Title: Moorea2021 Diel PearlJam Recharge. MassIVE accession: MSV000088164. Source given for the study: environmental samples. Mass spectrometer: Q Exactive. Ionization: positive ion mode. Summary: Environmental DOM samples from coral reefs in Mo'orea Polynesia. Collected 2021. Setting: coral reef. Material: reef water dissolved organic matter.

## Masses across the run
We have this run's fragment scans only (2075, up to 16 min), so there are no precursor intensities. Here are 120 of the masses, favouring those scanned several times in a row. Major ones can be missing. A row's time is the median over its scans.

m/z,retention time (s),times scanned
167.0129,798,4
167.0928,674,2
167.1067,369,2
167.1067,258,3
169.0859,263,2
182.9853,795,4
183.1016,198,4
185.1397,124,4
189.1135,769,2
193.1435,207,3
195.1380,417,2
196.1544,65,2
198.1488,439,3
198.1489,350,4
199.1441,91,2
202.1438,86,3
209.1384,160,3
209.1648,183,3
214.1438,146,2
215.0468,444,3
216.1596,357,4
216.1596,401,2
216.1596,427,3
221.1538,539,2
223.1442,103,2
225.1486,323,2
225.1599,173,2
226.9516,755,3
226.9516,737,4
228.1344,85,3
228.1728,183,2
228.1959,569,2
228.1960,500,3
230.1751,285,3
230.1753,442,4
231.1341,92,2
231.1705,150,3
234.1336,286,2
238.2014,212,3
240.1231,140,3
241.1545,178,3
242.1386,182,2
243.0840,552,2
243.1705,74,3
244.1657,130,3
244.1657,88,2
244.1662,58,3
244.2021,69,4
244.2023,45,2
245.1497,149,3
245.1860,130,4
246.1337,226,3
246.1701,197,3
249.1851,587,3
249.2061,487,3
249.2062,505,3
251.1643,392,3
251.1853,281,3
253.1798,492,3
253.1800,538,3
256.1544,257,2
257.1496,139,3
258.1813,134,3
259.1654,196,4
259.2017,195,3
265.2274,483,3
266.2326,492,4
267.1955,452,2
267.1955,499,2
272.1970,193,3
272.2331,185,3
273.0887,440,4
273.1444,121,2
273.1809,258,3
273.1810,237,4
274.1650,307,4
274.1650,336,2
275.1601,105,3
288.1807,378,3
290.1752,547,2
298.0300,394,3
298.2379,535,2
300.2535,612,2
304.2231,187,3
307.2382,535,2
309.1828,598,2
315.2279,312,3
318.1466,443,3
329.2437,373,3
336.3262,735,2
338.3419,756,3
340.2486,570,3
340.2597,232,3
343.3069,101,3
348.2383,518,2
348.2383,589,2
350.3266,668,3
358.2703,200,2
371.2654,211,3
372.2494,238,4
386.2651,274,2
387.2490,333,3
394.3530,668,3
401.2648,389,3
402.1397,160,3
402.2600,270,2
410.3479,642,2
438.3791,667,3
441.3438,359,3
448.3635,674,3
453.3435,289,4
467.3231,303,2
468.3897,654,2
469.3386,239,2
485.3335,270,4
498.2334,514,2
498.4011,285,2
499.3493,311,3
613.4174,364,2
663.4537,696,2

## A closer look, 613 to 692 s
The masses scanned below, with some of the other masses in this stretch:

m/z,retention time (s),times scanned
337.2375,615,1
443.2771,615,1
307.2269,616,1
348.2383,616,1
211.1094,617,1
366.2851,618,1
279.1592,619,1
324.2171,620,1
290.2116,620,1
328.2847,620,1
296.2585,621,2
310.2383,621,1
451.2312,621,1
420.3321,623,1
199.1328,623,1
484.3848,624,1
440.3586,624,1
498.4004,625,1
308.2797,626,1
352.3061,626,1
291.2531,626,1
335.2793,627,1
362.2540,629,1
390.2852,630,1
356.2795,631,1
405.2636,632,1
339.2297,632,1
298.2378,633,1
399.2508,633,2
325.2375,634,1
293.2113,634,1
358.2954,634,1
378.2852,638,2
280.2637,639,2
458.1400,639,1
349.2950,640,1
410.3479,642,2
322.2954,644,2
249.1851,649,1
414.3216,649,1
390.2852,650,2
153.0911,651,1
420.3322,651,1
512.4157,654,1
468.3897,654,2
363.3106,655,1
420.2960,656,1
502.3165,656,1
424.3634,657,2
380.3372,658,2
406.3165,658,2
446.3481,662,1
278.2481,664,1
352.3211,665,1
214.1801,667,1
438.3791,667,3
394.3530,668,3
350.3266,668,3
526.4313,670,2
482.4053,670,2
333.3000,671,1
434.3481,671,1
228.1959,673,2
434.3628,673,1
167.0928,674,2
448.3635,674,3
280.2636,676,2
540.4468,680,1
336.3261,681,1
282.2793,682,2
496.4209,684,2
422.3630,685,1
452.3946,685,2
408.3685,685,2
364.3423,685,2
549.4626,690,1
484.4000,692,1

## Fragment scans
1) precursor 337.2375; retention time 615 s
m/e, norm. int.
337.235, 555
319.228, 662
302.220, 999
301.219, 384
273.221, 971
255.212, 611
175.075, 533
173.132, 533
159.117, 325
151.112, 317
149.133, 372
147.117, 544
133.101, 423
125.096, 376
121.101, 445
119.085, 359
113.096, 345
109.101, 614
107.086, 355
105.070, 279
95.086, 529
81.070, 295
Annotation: Composition C20H33O4+; not identified further.
Peaks: 81.070 C6H9+; 95.086 C7H11+; 105.070 C8H9+; 107.086 C8H11+; 109.101 C8H13+; 113.096 C7H13O+; 119.085 C9H11+; 121.101 C9H13+; 125.096 C8H13O+; 133.101 C10H13+; 147.117 C11H15+ loss of C9H18O4; 149.133 C11H17+ loss of C9H16O4; 151.112 C10H15O+ loss of C10H18O3; 159.117 C12H15+ loss of C8H18O4; 173.132 C13H17+ loss of C7H16O4; 175.075 C11H11O2+; 255.212 C19H27+; 273.221 C19H29O+ loss of CH2O2 + H2O; 337.235 precursor

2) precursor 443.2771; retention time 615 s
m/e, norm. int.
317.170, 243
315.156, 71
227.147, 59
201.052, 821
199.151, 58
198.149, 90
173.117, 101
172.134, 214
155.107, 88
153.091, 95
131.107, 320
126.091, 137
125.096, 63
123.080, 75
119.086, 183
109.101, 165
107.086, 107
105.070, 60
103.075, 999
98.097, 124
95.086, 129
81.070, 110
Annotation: Low-mass fragments fit 173.117 C9H17O3+, 172.134 C9H18NO2+, 155.107 C9H15O2+, 131.107 C7H15O2+, 126.091 C7H12NO+, 125.096 C8H13O+, 123.080 C8H11O+, 119.086 C9H11+, 109.101 C8H13+, 107.086 C8H11+, 105.070 C8H9+, 103.075 C5H11O2+, 98.097 C6H12N+, 95.086 C7H11+, 81.070 C6H9+.

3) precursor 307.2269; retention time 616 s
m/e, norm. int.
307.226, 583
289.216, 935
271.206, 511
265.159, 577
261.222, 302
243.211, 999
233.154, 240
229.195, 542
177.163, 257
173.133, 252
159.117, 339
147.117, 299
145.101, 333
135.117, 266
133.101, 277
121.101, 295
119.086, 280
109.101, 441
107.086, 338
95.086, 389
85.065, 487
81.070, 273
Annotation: Composition C19H31O3+; not identified further.
Peaks: 81.070 C6H9+; 85.065 C5H9O+; 95.086 C7H11+; 107.086 C8H11+; 109.101 C8H13+ loss of C11H18O3; 119.086 C9H11+ loss of C10H20O3; 121.101 C9H13+ loss of C10H18O3; 133.101 C10H13+ loss of C9H18O3; 135.117 C10H15+ loss of C9H16O3; 145.101 C11H13+ loss of C8H18O3; 147.117 C11H15+ loss of C8H16O3; 159.117 C12H15+ loss of C7H16O3; 173.133 C13H17+ loss of C6H14O3; 177.163 C13H21+ loss of C6H10O3; 229.195 C17H25+ loss of C2H6O3; 233.154 C15H21O2+ loss of C4H10O; 243.211 C18H27+ loss of CH2O2 + H2O; 261.222 C18H29O+ loss of CH2O2; 271.206 C19H27O+ loss of 2 H2O; 289.216 C19H29O2+ loss of H2O; 307.226 precursor

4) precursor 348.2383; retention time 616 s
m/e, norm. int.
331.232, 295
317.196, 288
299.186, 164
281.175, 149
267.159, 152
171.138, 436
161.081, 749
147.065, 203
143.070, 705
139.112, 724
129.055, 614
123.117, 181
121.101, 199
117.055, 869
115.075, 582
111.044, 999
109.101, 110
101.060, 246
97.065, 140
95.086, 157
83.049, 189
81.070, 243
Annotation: Best ion formula, uncertain: C17H34NO6+.
Peaks: 81.070 C6H9+; 83.049 C5H7O+; 95.086 C7H11+; 97.065 C6H9O+; 101.060 C5H9O2+; 109.101 C8H13+; 111.044 C6H7O2+; 115.075 C6H11O2+; 117.055 C5H9O3+; 121.101 C9H13+; 123.117 C9H15+; 129.055 C6H9O3+; 139.112 C9H15O+; 143.070 C7H11O3+; 147.065 C6H11O4+; 161.081 C7H13O4+ loss of C10H21NO2; 171.138 C10H19O2+ loss of C7H15NO4; 267.159 C15H23O4+; 281.175 C16H25O4+; 299.186 C16H27O5+; 317.196 C16H29O6+ loss of CH5N

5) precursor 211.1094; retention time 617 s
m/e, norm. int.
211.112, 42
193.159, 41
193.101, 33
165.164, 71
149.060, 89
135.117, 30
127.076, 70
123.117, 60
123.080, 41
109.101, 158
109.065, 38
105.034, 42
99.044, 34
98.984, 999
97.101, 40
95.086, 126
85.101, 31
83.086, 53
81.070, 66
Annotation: Ion C8H20O4P+, likely [M+H]+ of C8H19O4P; structure open.
Peaks: 81.070 C6H9+; 83.086 C6H11+; 95.086 C7H11+; 97.101 C7H13+; 98.984 H4O4P+ loss of C8H16; 109.101 C8H13+; 123.080 C8H11O+

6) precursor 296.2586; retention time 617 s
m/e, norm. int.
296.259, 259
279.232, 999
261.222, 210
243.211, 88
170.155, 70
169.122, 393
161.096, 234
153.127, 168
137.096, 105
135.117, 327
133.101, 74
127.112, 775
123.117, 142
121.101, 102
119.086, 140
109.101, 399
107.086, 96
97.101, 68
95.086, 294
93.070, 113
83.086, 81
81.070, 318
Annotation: Composition C18H34NO2+; not identified further.
Peaks: 81.070 C6H9+; 83.086 C6H11+; 93.070 C7H9+; 95.086 C7H11+; 97.101 C7H13+ loss of C11H21NO2; 107.086 C8H11+ loss of C10H23NO2; 109.101 C8H13+ loss of C10H21NO2; 119.086 C9H11+; 121.101 C9H13+ loss of C9H21NO2; 123.117 C9H15+ loss of C9H19NO2; 127.112 C8H15O+ loss of C10H19NO; 133.101 C10H13+; 135.117 C10H15+ loss of C8H19NO2; 137.096 C9H13O+ loss of C9H21NO; 153.127 C10H17O+ loss of C8H17NO; 161.096 C11H13O+; 169.122 C10H17O2+ loss of C8H17N; 170.155 C10H20NO+ loss of C8H14O; 243.211 C18H27+ loss of 2 H2O + NH3; 261.222 C18H29O+ loss of H2O + NH3; 279.232 C18H31O2+ loss of NH3; 296.259 precursor

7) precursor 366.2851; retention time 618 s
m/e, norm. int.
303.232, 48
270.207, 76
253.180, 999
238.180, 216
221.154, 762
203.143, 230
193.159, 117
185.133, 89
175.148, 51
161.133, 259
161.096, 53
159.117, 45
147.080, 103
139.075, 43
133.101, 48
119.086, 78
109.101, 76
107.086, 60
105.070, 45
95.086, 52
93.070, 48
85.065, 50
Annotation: Best ion formula, uncertain: C18H40NO6+. Another ion of the same compound would help confirm this.
Peaks: 85.065 C5H9O+; 93.070 C7H9+; 95.086 C7H11+; 105.070 C8H9+; 107.086 C8H11+; 109.101 C8H13+; 119.086 C9H11+; 133.101 C10H13+; 139.075 C8H11O2+; 147.080 C10H11O+; 159.117 C12H15+; 161.096 C11H13O+; 161.133 C12H17+; 175.148 C13H19+; 185.133 C14H17+; 193.159 C13H21O+; 253.180 C15H25O3+; 270.207 C15H28NO3+

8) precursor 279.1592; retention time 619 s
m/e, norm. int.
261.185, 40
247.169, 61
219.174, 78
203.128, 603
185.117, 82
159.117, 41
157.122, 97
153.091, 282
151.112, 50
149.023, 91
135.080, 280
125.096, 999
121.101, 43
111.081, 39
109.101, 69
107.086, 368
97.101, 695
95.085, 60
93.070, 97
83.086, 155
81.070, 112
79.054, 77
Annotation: Tentatively 1-O-methyl 9-O-phenyl nonanedioate, COC(=O)CCCCCCCC(=O)Oc1ccccc1 or a related isomer (C16H22O4, [M+H]+).
Ranked candidates for C16H22O4 [M+H]+: 30% 1-O-methyl 9-O-phenyl nonanedioate, COC(=O)CCCCCCCC(=O)Oc1ccccc1; 70% other
Peaks: 79.054 C6H7+; 81.070 C6H9+ loss of C10H14O4; 83.086 C6H11+ loss of C10H12O4; 93.070 C7H9+ loss of C9H14O4; 95.085 C7H11+ loss of C9H12O4; 97.101 C7H13+ loss of C9H10O4; 107.086 C8H11+ loss of C8H12O4; 109.101 C8H13+ loss of C8H10O4; 121.101 C9H13+ loss of C7H10O4; 125.096 C8H13O+ loss of C8H10O3; 135.080 C9H11O+ loss of C7H12O3; 149.023 C8H5O3+ loss of C8H18O; 151.112 C10H15O+ loss of C6H8O3; 153.091 C9H13O2+ loss of C7H10O2; 157.122 C9H17O2+ loss of C7H6O2; 159.117 C12H15+ loss of C4H8O4; 185.117 C10H17O3+ loss of C6H6O; 203.128 C10H19O4+ loss of C6H4

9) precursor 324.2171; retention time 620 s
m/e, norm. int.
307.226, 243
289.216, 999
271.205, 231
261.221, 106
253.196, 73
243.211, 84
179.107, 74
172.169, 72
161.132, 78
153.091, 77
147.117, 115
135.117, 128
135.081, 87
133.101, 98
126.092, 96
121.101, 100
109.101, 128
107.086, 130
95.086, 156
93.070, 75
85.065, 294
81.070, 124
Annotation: Best ion formula, uncertain: C18H30NO4+. This spectrum alone may not be enough to confirm it.

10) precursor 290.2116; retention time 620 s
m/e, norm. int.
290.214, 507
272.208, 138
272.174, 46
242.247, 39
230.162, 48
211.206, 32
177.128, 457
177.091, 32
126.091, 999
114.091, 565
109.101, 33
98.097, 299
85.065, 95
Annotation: Candidate ion formulas, none certain: C18H28NO2+, score 0.87. If right, neutral C18H27NO2, [M+H]+. If C18H28NO2+: assigned product ions: 177.128 C12H17O+, 126.091 C7H12NO+, 114.091 C6H12NO+, 98.097 C6H12N+, 85.065 C5H9O+.

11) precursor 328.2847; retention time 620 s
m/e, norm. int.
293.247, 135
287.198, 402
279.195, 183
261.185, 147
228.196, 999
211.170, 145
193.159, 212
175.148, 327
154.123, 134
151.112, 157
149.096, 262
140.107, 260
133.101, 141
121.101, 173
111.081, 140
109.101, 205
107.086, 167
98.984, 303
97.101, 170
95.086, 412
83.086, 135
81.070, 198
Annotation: Composition C19H38NO3+; not identified further.
Peaks: 81.070 C6H9+; 83.086 C6H11+; 95.086 C7H11+; 97.101 C7H13+; 107.086 C8H11+; 109.101 C8H13+; 111.081 C7H11O+; 121.101 C9H13+; 133.101 C10H13+; 140.107 C8H14NO+ loss of C11H24O2; 149.096 C10H13O+; 151.112 C10H15O+; 154.123 C9H16NO+ loss of C10H22O2; 175.148 C13H19+; 211.170 C13H23O2+ loss of C6H15NO; 228.196 C13H26NO2+ loss of C6H12O; 293.247 C19H33O2+ loss of H2O + NH3

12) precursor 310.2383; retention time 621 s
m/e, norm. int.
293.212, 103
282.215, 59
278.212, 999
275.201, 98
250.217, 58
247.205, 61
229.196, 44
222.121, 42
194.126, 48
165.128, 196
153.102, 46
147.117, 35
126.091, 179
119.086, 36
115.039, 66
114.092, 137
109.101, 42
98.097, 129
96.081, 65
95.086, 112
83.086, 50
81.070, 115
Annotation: Composition C18H32NO3+; not identified further.
Peaks: 81.070 C6H9+; 83.086 C6H11+; 95.086 C7H11+; 96.081 C6H10N+; 98.097 C6H12N+; 109.101 C8H13+; 114.092 C6H12NO+ loss of C12H20O2; 115.039 C5H7O3+ loss of C13H25N; 126.091 C7H12NO+ loss of C11H20O2; 165.128 C11H17O+ loss of C7H15NO2; 229.196 C17H25+; 247.205 C17H27O+ loss of CH5NO2; 250.217 C16H28NO+ loss of C2H4O2; 275.201 C18H27O2+ loss of H2O + NH3; 278.212 C17H28NO2+ loss of CH4O; 293.212 C18H29O3+ loss of NH3

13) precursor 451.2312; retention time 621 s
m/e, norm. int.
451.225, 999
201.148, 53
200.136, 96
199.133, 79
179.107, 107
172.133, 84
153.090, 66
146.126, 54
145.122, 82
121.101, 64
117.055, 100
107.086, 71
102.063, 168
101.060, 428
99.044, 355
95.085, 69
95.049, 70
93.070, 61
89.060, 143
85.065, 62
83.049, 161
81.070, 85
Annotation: Low-mass fragments fit 172.133 C9H18NO2+, 145.122 C8H17O2+, 121.101 C9H13+, 117.055 C5H9O3+, 107.086 C8H11+, 101.060 C5H9O2+, 99.044 C5H7O2+, 95.085 C7H11+, 95.049 C6H7O+, 93.070 C7H9+, 89.060 C4H9O2+, 85.065 C5H9O+, 83.049 C5H7O+, 81.070 C6H9+.

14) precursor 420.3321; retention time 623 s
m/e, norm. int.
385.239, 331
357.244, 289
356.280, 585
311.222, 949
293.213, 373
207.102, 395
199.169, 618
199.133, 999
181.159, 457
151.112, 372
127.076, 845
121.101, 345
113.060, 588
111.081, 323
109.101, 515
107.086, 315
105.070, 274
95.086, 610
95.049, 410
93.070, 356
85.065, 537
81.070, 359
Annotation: Best ion formula, uncertain: C22H46NO6+.
Peaks: 81.070 C6H9+; 85.065 C5H9O+; 93.070 C7H9+; 95.049 C6H7O+; 95.086 C7H11+; 105.070 C8H9+; 107.086 C8H11+; 109.101 C8H13+; 111.081 C7H11O+; 113.060 C6H9O2+; 121.101 C9H13+; 127.076 C7H11O2+; 151.112 C10H15O+; 181.159 C12H21O+; 199.133 C11H19O3+; 199.169 C12H23O2+; 207.102 C12H15O3+; 356.280 C20H38NO4+

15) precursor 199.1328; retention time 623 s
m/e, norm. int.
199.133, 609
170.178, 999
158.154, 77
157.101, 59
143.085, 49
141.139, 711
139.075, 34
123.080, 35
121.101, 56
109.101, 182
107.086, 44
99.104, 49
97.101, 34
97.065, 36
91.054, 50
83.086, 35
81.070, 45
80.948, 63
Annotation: Composition C11H19O3+; not identified further. This scan alone may not settle the call. Some main peaks are unassigned, so the spectrum may be mixed.

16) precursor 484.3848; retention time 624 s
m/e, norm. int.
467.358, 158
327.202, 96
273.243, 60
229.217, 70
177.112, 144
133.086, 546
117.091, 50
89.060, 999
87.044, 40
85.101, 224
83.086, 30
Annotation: Tentatively CCCCCCCCCCOCCOCCOCCOCCOCCOCCOCCO or a related isomer (C24H50O8, [M+NH4]+). Class: Organooxygen compounds.
Peaks: 85.101 C6H13+; 87.044 C4H7O2+; 89.060 C4H9O2+; 117.091 C6H13O2+; 133.086 C6H13O3+; 177.112 C8H17O4+; 229.217 C14H29O2+; 327.202 C14H31O8+ loss of C10H23N; 467.358 C24H51O8+ loss of NH3

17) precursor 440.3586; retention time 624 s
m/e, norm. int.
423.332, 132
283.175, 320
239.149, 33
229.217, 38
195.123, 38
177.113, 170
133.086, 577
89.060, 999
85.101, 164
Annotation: Ion C22H50NO7+, likely [M+NH4]+ of C22H46O7; structure open. Class: Organooxygen compounds.
Ranked candidates for C22H46O7 [M+NH4]+: 45% CCCCCCCCCCOCCOCCOCCOCCOCCOCCO; 6% CC(C)CCCCCCCOCCOCCOCCOCCOCCOCCO; 49% other
Peaks: 85.101 C6H13+; 89.060 C4H9O2+; 133.086 C6H13O3+; 177.113 C8H17O4+; 283.175 C12H27O7+ loss of C10H23N; 423.332 C22H47O7+ loss of NH3

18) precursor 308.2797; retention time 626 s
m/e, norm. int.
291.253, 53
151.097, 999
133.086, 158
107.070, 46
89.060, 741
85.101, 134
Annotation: Tentatively 2-[2-(2-decoxyethoxy)ethoxy]ethanol, CCCCCCCCCCOCCOCCOCCO or a related isomer (C16H34O4, [M+NH4]+).
Peaks: 85.101 C6H13+; 107.070 C4H11O3+; 151.097 C6H15O4+ loss of C10H23N; 291.253 C16H35O4+ loss of NH3

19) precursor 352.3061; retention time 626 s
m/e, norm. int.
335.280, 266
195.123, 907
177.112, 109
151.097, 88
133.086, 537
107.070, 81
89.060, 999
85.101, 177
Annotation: Ion C18H42NO5+, likely [M+NH4]+ of C18H38O5; structure open. Class: Organooxygen compounds.
Ranked candidates for C18H38O5 [M+NH4]+: 37% 2-[2-[2-(2-decoxyethoxy)ethoxy]ethoxy]ethanol, CCCCCCCCCCOCCOCCOCCOCCO; 5% 2-[2-[2-[2-(8-methylnonoxy)ethoxy]ethoxy]ethoxy]ethanol, CC(C)CCCCCCCOCCOCCOCCOCCO; 58% other
Peaks: 85.101 C6H13+; 107.070 C4H11O3+; 151.097 C6H15O4+; 195.123 C8H19O5+ loss of C10H23N; 335.280 C18H39O5+ loss of NH3

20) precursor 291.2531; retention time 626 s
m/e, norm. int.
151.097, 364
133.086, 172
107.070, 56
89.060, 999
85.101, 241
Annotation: Comes out with scan 18, and together they fit one molecule, C16H34O4, as [M+NH4]+ there and [M+H]+ here. Tentatively 2-[2-(2-decoxyethoxy)ethoxy]ethanol, CCCCCCCCCCOCCOCCOCCO or a related isomer (C16H34O4, [M+H]+). Class: Organooxygen compounds.
Peaks: 85.101 C6H13+; 107.070 C4H11O3+ loss of C12H24O; 151.097 C6H15O4+ loss of C10H20

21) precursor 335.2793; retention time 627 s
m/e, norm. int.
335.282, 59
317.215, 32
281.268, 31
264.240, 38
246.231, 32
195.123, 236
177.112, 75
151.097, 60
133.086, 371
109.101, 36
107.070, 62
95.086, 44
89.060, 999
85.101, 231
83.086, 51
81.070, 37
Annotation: Elutes with scan 19, and the two masses fit one molecule, C18H38O5, as [M+NH4]+ there and [M+H]+ here. The ion is then C18H39O5+.
Peaks: 83.086 C6H11+; 85.101 C6H13+; 95.086 C7H11+; 107.070 C4H11O3+; 151.097 C6H15O4+ loss of C12H24O; 195.123 C8H19O5+ loss of C10H20; 335.282 precursor

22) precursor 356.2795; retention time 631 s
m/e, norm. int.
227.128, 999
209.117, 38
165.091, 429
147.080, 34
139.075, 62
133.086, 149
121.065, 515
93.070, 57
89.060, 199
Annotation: Composition C20H38NO4+; not identified further.
Peaks: 93.070 C7H9+; 121.065 C8H9O+; 139.075 C8H11O2+; 165.091 C10H13O2+; 227.128 C12H19O4+ loss of C8H19N

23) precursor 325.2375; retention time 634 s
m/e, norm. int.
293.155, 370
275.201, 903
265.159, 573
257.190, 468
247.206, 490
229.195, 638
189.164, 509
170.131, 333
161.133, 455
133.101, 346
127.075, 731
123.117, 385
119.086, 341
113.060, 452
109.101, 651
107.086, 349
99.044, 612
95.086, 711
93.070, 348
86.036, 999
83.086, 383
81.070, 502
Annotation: Best ion formula, uncertain: C19H33O4+.
Peaks: 81.070 C6H9+; 83.086 C6H11+; 93.070 C7H9+; 95.086 C7H11+; 99.044 C5H7O2+; 107.086 C8H11+; 109.101 C8H13+; 113.060 C6H9O2+; 119.086 C9H11+; 123.117 C9H15+; 127.075 C7H11O2+ loss of C12H22O2; 133.101 C10H13+ loss of C9H20O4; 161.133 C12H17+ loss of C7H16O4; 189.164 C14H21+ loss of C5H12O4; 229.195 C17H25+; 247.206 C17H27O+ loss of C2H6O3; 257.190 C18H25O+; 275.201 C18H27O2+

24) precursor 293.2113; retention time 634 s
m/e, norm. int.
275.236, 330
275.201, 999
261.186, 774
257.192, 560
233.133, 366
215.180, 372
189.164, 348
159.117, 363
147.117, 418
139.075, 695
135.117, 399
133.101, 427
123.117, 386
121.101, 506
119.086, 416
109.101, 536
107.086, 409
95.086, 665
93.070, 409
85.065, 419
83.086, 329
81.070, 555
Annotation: Composition C18H29O3+; not identified further.
Peaks: 81.070 C6H9+; 83.086 C6H11+; 85.065 C5H9O+; 93.070 C7H9+; 95.086 C7H11+ loss of C11H18O3; 107.086 C8H11+ loss of C10H18O3; 109.101 C8H13+ loss of C10H16O3; 119.086 C9H11+ loss of C9H18O3; 121.101 C9H13+ loss of C9H16O3; 123.117 C9H15+ loss of C9H14O3; 133.101 C10H13+ loss of C8H16O3; 135.117 C10H15+ loss of C8H14O3; 139.075 C8H11O2+ loss of C10H18O; 147.117 C11H15+ loss of C7H14O3; 159.117 C12H15+ loss of C6H14O3; 189.164 C14H21+ loss of C4H8O3; 215.180 C16H23+ loss of C2H6O3; 261.186 C17H25O2+ loss of CH4O; 275.201 C18H27O2+ loss of H2O

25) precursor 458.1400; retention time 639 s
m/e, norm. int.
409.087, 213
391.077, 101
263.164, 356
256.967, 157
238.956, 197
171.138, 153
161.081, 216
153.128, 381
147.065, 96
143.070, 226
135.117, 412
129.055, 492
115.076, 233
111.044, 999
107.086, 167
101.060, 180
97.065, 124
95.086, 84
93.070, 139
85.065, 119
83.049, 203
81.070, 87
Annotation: Low-mass fragments fit 171.138 C10H19O2+, 161.081 C7H13O4+, 153.128 C10H17O+, 147.065 C6H11O4+, 143.070 C7H11O3+, 135.117 C10H15+, 129.055 C6H9O3+, 115.076 C6H11O2+, 111.044 C6H7O2+, 107.086 C8H11+, 101.060 C5H9O2+, 97.065 C6H9O+, 95.086 C7H11+, 93.070 C7H9+, 85.065 C5H9O+, 83.049 C5H7O+, 81.070 C6H9+. Candidate ion formulas, none certain: C14H30NNaO12P+, score 0.08.

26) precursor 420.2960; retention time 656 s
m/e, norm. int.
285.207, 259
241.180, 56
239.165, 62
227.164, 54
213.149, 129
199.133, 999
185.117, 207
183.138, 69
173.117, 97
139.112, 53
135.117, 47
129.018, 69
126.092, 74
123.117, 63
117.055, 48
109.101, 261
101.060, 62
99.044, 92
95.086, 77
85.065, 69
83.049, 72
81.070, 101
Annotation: Best ion formula, uncertain: C21H42NO7+.
Ranked candidates for C21H38O7 [M+NH4]+: 13% Erythronolide B, CCC1OC(=O)C(C)C(O)C(C)C(O)C(C)(O)CC(C)C(=O)C(C)C(O)C1C; 5% CCC1OC(=O)C(C)C(O)C(C)C(O)C(OC)CC(C)C(=O)C(C)C(O)C1C; 3% CC1CC(C)C(O)C(C)C(O)C(C)C(=O)OC(CCO)C(C)C(O)C(C)C1=O; 79% other
Peaks: 81.070 C6H9+; 83.049 C5H7O+; 85.065 C5H9O+; 95.086 C7H11+; 99.044 C5H7O2+; 101.060 C5H9O2+; 109.101 C8H13+; 117.055 C5H9O3+; 123.117 C9H15+; 126.092 C7H12NO+; 129.018 C5H5O4+; 135.117 C10H15+; 139.112 C9H15O+; 173.117 C9H17O3+; 183.138 C11H19O2+; 185.117 C10H17O3+; 199.133 C11H19O3+; 213.149 C12H21O3+; 227.164 C13H23O3+ loss of C8H19NO4; 241.180 C14H25O3+ loss of C7H17NO4; 285.207 C16H29O4+ loss of C5H13NO3

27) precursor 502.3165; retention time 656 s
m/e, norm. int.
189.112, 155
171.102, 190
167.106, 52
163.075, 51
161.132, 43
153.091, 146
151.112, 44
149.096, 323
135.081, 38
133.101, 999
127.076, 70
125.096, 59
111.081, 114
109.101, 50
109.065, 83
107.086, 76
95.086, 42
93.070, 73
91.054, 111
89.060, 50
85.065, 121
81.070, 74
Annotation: [M+NH4]+ of C29H40O6, probably CCCc1ccc(C2OC(C(O)CO)C3OC(c4ccc(CCC)cc4)OC(CCC)C3O2)cc1. Class: Benzene and substituted derivatives.
Ranked candidates for C29H40O6 [M+NH4]+: 78% CCCc1ccc(C2OC(C(O)CO)C3OC(c4ccc(CCC)cc4)OC(CCC)C3O2)cc1; 22% other
Peaks: 81.070 C6H9+; 85.065 C5H9O+; 91.054 C7H7+ benzyl/tropylium; 93.070 C7H9+; 95.086 C7H11+; 107.086 C8H11+; 109.065 C7H9O+; 109.101 C8H13+; 111.081 C7H11O+; 125.096 C8H13O+; 127.076 C7H11O2+; 133.101 C10H13+; 149.096 C10H13O+; 151.112 C10H15O+; 153.091 C9H13O2+; 161.132 C12H17+; 163.075 C10H11O2+; 167.106 C10H15O2+; 171.102 C9H15O3+; 189.112 C9H17O4+

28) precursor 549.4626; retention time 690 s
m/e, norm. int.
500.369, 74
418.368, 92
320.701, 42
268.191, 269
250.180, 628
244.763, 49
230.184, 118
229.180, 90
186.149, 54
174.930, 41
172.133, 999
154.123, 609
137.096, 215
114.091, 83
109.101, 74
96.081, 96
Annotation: Candidate ion formulas, none certain: C33H61N2O4+, score 0.89. If C33H61N2O4+: fragments: 418.368 C27H48NO2+, 268.191 C15H26NO3+, 250.180 C15H24NO2+, 229.180 C13H25O3+, 186.149 C10H20NO2+, 172.133 C9H18NO2+, 154.123 C9H16NO+, 137.096 C9H13O+, 114.091 C6H12NO+, 109.101 C8H13+, 96.081 C6H10N+.

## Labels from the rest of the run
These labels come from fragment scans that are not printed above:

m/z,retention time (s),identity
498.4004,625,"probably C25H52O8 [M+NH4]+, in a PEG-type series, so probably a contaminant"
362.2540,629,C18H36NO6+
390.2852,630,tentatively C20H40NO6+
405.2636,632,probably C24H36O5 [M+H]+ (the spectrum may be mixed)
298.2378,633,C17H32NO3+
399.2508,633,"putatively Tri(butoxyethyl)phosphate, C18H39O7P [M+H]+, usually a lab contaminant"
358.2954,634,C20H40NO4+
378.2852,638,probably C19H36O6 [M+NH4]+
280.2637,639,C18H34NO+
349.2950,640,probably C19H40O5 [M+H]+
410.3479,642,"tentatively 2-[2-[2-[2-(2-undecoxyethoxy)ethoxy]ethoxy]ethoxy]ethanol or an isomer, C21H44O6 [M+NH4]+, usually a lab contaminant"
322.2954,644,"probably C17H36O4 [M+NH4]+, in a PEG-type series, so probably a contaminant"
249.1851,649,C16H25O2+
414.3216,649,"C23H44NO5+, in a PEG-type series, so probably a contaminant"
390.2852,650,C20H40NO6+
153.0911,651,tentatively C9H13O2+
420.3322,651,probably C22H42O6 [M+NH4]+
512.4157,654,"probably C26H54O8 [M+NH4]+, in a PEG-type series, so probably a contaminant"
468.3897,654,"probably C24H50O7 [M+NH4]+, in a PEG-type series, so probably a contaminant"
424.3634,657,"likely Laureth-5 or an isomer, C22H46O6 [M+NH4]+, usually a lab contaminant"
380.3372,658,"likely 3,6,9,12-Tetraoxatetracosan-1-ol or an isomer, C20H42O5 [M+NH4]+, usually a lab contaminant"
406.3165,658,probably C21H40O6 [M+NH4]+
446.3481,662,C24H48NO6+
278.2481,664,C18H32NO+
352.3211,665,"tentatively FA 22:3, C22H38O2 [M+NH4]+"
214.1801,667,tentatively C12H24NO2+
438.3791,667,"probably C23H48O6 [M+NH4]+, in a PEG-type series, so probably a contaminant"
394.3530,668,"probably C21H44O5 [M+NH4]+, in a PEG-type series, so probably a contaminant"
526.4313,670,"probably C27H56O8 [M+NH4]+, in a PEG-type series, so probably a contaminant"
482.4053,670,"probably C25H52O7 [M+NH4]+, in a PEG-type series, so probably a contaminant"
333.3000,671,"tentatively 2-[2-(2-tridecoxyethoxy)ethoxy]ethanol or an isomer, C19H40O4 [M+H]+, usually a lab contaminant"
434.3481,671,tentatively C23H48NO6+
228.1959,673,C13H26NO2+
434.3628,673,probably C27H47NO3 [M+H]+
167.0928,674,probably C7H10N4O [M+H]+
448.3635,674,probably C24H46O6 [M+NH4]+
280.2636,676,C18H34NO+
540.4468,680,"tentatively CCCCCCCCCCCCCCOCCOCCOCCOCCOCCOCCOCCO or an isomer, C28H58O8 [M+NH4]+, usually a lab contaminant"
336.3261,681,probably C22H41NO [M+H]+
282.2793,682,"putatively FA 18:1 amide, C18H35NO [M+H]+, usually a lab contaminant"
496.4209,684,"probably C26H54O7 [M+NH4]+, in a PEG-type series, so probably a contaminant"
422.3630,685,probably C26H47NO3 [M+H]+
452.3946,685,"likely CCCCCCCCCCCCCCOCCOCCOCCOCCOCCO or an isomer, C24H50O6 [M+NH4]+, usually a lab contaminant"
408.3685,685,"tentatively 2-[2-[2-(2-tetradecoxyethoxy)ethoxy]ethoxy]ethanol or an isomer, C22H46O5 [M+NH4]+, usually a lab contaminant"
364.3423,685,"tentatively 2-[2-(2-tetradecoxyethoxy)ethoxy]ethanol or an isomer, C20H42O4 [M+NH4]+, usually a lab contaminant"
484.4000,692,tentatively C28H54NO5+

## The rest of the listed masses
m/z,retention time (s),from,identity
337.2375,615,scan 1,C20H33O4+
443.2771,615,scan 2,not assigned
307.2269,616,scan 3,C19H31O3+
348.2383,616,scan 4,tentatively C17H34NO6+
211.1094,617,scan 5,probably C8H19O4P [M+H]+
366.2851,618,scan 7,tentatively C18H40NO6+
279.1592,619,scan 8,"tentatively 1-O-methyl 9-O-phenyl nonanedioate or an isomer, C16H22O4 [M+H]+"
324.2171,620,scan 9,tentatively C18H30NO4+
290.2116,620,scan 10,not assigned
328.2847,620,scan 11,C19H38NO3+
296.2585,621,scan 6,C18H34NO2+
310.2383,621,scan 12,C18H32NO3+
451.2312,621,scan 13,not assigned
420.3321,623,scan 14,tentatively C22H46NO6+
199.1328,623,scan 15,probably C11H19O3+ (the spectrum may be mixed)
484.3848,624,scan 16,"tentatively CCCCCCCCCCOCCOCCOCCOCCOCCOCCOCCO or an isomer, C24H50O8 [M+NH4]+, usually a lab contaminant"
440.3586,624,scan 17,"probably C22H46O7 [M+NH4]+, in a PEG-type series, so probably a contaminant"
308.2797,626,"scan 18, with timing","probably [M+NH4]+ of the molecule that gives 291.2531 (tentatively 2-[2-(2-decoxyethoxy)ethoxy]ethanol or an isomer), usually a lab contaminant"
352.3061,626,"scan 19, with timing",probably [M+NH4]+ of the molecule that gives 335.2793 (C18H38O5)
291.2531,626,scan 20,"tentatively 2-[2-(2-decoxyethoxy)ethoxy]ethanol or an isomer, C16H34O4 [M+H]+, usually a lab contaminant"
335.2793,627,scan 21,probably C18H38O5 [M+H]+
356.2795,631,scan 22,"C20H38NO4+, in a PEG-type series, so probably a contaminant"
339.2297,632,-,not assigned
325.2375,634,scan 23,tentatively C19H33O4+
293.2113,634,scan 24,C18H29O3+
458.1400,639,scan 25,not assigned
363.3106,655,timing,"probably [M+H]+ of the molecule that gives 380.3372 (likely 3,6,9,12-Tetraoxatetracosan-1-ol or an isomer), usually a lab contaminant"
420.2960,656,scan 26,tentatively C21H42NO7+
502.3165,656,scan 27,"likely CCCc1ccc(C2OC(C(O)CO)C3OC(c4ccc(CCC)cc4)OC(CCC)C3O2)cc1, C29H40O6 [M+NH4]+"
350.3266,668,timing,"probably [M+NH4]+ of the molecule that gives 333.3000 (tentatively 2-[2-(2-tridecoxyethoxy)ethoxy]ethanol or an isomer), usually a lab contaminant"
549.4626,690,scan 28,not assigned

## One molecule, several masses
- At 626 s, 2 masses probably come from one molecule, tentatively 2-[2-(2-decoxyethoxy)ethoxy]ethanol or an isomer (C16H34O4), usually a lab contaminant: 291.2531 [M+H]+ and 308.2797 [M+NH4]+.
- At 627 s, 2 masses probably come from one molecule, C18H38O5: 335.2793 [M+H]+ and 352.3061 [M+NH4]+.
- At 658 s, 2 masses probably come from one molecule, likely 3,6,9,12-Tetraoxatetracosan-1-ol or an isomer (C20H42O5), usually a lab contaminant: 380.3372 [M+NH4]+ and 363.3106 [M+H]+.
- At 671 s, 2 masses probably come from one molecule, tentatively 2-[2-(2-tridecoxyethoxy)ethoxy]ethanol or an isomer (C19H40O4), usually a lab contaminant: 333.3000 [M+H]+ and 350.3266 [M+NH4]+.